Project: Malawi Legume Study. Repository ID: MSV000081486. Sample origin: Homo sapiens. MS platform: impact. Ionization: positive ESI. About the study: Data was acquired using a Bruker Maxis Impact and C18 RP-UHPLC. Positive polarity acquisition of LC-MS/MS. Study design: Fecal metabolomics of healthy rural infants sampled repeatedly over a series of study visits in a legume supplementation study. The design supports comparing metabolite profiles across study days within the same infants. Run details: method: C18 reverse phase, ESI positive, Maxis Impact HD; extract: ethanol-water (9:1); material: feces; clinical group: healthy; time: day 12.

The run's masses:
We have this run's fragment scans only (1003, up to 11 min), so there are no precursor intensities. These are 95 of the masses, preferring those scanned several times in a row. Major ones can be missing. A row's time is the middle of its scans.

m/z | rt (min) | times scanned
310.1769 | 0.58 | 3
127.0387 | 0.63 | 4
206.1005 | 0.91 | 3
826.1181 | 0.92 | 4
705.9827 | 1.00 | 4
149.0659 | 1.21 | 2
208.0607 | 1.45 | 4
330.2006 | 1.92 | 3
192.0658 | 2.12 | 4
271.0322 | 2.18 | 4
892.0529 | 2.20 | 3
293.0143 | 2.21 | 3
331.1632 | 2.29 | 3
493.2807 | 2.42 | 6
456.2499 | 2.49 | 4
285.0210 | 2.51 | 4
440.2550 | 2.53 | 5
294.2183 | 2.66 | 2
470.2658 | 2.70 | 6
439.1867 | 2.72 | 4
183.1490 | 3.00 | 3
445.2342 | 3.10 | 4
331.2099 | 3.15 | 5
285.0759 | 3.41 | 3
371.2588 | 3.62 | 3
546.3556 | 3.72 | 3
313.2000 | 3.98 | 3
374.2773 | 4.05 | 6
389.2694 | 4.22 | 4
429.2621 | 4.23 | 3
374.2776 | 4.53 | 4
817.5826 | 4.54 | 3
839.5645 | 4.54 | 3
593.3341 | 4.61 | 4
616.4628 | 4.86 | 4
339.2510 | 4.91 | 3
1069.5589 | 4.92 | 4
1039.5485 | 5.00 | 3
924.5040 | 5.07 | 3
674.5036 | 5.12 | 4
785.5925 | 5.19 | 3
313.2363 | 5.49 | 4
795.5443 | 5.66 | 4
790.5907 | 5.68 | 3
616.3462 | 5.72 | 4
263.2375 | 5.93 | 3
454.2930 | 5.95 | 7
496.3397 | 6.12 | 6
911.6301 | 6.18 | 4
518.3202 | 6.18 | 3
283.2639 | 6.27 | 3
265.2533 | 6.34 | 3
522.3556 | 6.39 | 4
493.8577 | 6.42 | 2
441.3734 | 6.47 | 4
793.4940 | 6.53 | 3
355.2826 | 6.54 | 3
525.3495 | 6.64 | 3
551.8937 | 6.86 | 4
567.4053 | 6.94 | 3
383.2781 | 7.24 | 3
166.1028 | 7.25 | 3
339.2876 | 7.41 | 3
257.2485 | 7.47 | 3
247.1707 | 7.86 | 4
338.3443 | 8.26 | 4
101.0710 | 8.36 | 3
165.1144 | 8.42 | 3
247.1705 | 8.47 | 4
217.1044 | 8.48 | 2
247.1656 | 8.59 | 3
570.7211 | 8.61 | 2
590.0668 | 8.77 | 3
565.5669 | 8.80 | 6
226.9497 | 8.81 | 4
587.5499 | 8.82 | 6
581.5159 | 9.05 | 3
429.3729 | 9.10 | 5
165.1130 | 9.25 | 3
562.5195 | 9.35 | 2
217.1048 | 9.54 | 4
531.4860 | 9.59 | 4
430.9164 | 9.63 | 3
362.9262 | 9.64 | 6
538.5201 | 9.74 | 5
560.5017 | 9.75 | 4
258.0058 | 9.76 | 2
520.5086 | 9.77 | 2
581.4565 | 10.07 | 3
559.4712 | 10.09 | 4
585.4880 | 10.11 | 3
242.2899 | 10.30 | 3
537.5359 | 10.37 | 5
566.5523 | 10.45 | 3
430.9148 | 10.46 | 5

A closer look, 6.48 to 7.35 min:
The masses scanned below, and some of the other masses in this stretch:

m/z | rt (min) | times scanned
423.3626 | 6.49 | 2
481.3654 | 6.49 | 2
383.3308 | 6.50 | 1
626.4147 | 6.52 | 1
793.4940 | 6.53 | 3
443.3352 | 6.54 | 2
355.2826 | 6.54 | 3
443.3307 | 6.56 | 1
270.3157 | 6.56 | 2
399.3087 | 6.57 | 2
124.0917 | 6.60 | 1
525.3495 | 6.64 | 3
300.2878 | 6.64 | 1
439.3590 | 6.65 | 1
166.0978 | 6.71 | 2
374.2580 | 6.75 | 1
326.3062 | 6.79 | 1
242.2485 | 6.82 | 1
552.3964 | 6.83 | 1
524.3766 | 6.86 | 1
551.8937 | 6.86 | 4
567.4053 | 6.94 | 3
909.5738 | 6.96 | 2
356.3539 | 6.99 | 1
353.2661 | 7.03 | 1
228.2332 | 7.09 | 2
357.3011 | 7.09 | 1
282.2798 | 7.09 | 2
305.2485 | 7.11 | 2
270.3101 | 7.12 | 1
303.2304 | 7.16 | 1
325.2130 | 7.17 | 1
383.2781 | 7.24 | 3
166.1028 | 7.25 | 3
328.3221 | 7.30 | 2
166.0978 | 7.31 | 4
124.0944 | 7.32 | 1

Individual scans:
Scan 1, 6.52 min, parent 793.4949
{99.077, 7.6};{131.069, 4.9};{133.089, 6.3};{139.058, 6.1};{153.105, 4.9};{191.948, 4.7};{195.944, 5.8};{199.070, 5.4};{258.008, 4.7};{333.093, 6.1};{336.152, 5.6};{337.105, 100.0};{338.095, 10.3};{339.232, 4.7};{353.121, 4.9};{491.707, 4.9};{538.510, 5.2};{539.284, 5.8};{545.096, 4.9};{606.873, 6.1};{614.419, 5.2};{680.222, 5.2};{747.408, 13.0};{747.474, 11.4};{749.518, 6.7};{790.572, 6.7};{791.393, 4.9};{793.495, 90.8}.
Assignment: Tentative composition C42H75NaO10P+. This ion alone may not settle the call.

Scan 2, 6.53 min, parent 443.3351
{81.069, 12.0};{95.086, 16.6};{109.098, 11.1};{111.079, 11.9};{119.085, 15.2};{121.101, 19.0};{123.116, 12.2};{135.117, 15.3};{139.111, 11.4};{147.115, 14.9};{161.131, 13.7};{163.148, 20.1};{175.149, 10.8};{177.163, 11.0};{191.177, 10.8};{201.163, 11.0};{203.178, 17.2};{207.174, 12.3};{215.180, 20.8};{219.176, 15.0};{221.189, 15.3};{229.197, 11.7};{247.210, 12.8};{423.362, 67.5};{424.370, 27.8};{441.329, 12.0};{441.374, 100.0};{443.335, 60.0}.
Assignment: Tentative composition C23H48NaO6+. This ion alone may not settle the call.

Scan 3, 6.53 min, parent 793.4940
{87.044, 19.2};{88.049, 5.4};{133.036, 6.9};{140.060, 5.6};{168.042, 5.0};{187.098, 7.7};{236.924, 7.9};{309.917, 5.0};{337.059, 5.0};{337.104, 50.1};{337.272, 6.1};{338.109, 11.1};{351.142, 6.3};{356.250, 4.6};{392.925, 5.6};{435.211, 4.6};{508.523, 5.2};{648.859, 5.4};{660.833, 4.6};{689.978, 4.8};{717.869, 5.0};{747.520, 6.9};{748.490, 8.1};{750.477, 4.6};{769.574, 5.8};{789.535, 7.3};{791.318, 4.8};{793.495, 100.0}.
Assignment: Tentative composition C42H75NaO10P+. This ion alone may not settle the call.

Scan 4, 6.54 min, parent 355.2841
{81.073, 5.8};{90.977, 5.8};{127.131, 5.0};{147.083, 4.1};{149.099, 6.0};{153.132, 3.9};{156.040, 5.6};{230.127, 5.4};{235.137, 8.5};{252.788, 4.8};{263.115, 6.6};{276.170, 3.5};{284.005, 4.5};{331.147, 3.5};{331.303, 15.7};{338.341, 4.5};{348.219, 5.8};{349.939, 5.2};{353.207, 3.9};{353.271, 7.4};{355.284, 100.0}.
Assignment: Tentative composition C21H39O4+. This scan alone may not settle the call.

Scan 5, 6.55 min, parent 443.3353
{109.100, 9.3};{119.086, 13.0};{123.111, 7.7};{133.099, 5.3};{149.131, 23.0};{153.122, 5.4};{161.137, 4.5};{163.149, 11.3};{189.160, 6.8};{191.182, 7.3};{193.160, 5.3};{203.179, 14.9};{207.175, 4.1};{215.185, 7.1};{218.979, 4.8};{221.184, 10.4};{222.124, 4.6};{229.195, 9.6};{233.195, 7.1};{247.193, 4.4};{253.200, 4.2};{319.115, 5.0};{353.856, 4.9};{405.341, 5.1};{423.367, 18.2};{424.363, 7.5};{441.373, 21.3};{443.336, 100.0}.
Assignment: Tentative composition C23H48NaO6+. This ion alone may not settle the call.

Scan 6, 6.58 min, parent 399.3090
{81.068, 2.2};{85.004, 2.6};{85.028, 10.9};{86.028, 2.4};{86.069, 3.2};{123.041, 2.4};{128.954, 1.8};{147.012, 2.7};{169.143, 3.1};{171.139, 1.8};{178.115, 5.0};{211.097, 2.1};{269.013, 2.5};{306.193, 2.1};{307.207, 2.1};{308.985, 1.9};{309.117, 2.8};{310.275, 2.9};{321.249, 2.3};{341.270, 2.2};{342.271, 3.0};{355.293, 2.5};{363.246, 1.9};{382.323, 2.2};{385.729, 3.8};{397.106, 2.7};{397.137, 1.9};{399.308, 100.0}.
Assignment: Ion formula C21H44NaO5+; adduct and structure open. This ion alone may not settle the call.

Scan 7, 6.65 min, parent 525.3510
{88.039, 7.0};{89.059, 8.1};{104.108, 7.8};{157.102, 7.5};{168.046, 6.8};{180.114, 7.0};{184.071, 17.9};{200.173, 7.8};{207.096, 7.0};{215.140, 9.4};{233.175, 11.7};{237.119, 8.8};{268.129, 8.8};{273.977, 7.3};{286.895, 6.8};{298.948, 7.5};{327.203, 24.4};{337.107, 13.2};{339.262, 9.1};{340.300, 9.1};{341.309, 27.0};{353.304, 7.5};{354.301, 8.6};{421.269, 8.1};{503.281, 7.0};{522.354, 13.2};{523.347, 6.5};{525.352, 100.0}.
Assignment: By mass alone: 157.102 C12H13+, 104.108 C5H14NO+, 89.059 C4H9O2+, 88.039 C3H6NO2+. Possible markers: 104.108 (choline), 89.059 (polyethylene glycol unit).

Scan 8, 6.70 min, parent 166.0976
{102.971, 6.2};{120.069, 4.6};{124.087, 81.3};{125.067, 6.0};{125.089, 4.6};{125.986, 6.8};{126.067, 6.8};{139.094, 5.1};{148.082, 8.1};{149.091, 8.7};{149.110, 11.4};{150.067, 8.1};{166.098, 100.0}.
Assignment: Mass differences fit C2H2O to 124.087. Tentative composition C8H12N3O+.

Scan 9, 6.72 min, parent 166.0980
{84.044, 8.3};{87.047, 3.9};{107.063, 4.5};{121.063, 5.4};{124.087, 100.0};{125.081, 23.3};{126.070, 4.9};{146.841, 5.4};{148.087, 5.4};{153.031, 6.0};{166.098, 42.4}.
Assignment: Mass differences fit C2H2O to 124.087. Ion C8H12N3O+, likely [M+H]+ of C8H11N3O; structure open.
Candidates for C8H11N3O [M+H]+, with the chance of each:
- N-(2,5-dimethylpyrimidin-4-yl)acetamide, CC(=O)Nc1nc(C)ncc1C (in silico), p=9%
- CC(=O)Nc1cnc(C)nc1C (in silico), p=4%
- CC(=O)Nc1nc(C)cnc1C (in silico), p=4%
- not listed, p=83%

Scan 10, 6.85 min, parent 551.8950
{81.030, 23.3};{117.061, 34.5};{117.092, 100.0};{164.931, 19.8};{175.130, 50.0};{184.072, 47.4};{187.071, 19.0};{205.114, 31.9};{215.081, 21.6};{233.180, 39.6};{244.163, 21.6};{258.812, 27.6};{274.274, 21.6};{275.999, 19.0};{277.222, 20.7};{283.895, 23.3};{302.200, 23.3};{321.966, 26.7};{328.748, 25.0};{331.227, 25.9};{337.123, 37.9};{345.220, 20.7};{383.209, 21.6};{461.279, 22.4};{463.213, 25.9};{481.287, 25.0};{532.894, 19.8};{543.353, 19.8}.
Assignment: By mass alone: 117.092 C6H13O2+.

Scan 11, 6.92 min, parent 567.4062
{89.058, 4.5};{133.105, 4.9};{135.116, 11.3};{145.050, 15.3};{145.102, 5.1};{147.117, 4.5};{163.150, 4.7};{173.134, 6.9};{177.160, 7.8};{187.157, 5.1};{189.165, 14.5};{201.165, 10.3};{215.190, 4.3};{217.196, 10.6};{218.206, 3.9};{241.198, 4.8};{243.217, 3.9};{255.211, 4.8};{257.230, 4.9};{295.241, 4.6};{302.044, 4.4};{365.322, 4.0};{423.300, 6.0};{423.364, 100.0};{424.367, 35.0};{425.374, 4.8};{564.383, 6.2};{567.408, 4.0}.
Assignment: Fragment formulas: 423.364 C30H47O+, 217.196 C16H25+, 201.165 C15H21+, 189.165 C14H21+, 145.050 C6H9O4+, 135.116 C10H15+. Tentative composition C36H55O5+.
Candidates for C36H56O6 [M+H-H2O]+, with the chance of each:
- CC1=C(O)C(=O)CC(OC2CC(C)(C)CC3C4=CCC5C6(C)CCC(O)C(C)(CO)C6CCC5(C)C4(C)CCC23C)O1, p=14%
- not listed, p=86%

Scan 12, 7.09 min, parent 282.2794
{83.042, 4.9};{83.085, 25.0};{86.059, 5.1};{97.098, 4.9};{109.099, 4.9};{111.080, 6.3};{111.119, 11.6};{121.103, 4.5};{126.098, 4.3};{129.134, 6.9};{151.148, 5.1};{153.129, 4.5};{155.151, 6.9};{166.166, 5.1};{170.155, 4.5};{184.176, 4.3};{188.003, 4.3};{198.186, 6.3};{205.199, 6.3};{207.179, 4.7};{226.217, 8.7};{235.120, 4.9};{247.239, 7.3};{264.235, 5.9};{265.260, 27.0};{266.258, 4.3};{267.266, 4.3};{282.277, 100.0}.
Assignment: Mass differences fit C4H8 to 226.217. Assigned product ions: 226.217 C14H28NO+, 198.186 C12H24NO+, 151.148 C11H19+, 111.080 C7H11O+, 86.059 C4H8NO+, 83.085 C6H11+. Tentative composition C18H36NO+.

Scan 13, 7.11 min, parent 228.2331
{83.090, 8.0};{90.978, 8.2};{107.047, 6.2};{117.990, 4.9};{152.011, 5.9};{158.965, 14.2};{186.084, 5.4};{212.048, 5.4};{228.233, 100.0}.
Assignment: Tentative composition C14H30NO+. This scan alone may not settle the call.

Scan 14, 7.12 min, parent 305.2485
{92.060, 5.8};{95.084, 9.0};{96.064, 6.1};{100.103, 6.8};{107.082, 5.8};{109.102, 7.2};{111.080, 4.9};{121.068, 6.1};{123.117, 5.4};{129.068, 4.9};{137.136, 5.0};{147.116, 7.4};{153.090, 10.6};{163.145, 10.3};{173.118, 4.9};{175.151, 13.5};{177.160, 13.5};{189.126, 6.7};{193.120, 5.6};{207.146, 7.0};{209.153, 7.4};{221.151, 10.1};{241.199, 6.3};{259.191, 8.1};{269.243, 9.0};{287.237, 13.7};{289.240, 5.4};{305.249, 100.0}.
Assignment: Mass differences fit H2O to 287.237. Fragment formulas: 287.237 C20H31O+, 153.090 C9H13O2+. Ion formula C20H33O2+; adduct and structure open.

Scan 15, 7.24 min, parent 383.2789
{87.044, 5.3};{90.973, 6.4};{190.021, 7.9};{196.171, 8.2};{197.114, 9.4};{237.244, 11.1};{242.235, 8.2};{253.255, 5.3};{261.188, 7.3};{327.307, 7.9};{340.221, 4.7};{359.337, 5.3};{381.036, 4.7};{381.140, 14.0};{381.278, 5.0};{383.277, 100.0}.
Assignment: Tentative composition C22H39O5+. This scan alone may not settle the call.

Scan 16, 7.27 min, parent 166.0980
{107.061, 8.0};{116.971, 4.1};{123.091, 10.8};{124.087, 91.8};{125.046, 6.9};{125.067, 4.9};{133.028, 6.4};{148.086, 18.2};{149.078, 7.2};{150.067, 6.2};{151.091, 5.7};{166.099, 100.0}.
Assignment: Mass differences fit C2H2O to 124.087. Assigned product ions: 148.086 C8H10N3+, 124.087 C6H10N3+, 123.091 C7H11N2+. Ion C8H12N3O+, likely [M+H]+ of C8H11N3O; structure open.
Candidates for C8H11N3O [M+H]+, with the chance of each:
- N-(2,4-diaminophenyl)acetamide, CC(=O)Nc1ccc(N)cc1N, p=6%
- CC(=O)Nc1ccc(C)c(N)n1 (in silico), p=5%
- CC(=O)Nc1nc(N)ccc1C (in silico), p=4%
- CC(=O)Nc1cc(C)cc(N)n1 (in silico), p=4%
- not listed, p=81%

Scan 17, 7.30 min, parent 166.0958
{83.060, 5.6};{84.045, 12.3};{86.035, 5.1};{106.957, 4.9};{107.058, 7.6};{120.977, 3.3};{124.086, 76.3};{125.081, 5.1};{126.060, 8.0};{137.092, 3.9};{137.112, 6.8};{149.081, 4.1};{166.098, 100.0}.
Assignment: Mass differences fit C2H2O to 124.086. By mass alone: 84.045 C4H6NO+. Possible markers: 84.045 (glutamate or glutamine fragment).

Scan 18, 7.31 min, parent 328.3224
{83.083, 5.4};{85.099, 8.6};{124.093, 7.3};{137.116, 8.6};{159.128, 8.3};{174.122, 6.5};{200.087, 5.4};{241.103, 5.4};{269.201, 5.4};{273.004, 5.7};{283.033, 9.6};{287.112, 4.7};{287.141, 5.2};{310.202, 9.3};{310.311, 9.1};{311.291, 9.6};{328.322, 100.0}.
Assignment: Mass differences fit H2O to 310.311. Ion C20H42NO2+, likely [M+H]+ of C20H41NO2; structure open.

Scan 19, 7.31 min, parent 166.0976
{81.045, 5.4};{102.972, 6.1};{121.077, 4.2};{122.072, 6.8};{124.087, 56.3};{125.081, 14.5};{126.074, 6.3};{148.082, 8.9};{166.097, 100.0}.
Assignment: Mass differences fit C2H2O to 124.087. Assigned product ions: 124.087 C6H10N3+, 81.045 C4H5N2+. Ion C8H12N3O+, likely [M+H]+ of C8H11N3O; structure open.
Candidates for C8H11N3O [M+H]+, with the chance of each:
- N-(2,5-dimethylpyrimidin-4-yl)acetamide, CC(=O)Nc1nc(C)ncc1C (in silico), p=9%
- CC(=O)Nc1cnc(C)nc1C (in silico), p=4%
- CC(=O)Nc1nc(C)cnc1C (in silico), p=4%
- not listed, p=83%

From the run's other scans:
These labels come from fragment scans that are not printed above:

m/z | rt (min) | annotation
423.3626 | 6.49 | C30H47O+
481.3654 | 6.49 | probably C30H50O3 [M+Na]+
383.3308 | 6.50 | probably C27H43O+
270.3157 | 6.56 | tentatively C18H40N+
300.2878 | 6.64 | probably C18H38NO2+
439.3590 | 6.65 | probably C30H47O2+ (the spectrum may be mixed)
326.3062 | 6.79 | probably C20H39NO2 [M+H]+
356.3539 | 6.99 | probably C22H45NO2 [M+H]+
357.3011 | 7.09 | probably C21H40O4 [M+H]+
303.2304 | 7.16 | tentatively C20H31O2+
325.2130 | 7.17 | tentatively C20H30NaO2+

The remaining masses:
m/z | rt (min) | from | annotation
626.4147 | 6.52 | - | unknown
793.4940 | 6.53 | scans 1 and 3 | tentatively C42H75NaO10P+
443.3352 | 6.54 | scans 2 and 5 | tentatively C23H48NaO6+
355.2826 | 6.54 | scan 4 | tentatively C21H39O4+
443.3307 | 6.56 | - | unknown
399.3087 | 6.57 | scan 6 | probably C21H44NaO5+
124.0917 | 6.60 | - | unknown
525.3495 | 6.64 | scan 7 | unknown
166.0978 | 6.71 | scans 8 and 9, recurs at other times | probably C8H11N3O [M+H]+ (perhaps background, or a peak's tail)
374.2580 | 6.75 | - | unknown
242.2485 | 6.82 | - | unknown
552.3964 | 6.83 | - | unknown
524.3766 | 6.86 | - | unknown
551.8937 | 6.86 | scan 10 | unknown
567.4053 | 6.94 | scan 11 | tentatively C36H55O5+
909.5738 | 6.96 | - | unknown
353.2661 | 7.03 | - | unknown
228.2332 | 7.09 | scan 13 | tentatively C14H30NO+
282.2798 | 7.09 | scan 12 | tentatively C18H36NO+
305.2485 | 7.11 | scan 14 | probably C20H33O2+
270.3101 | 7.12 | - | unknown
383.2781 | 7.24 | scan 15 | tentatively C22H39O5+
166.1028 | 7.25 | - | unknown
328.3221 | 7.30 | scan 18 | probably C20H41NO2 [M+H]+
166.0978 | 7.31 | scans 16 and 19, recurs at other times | probably C8H11N3O [M+H]+ (perhaps background, or a peak's tail)
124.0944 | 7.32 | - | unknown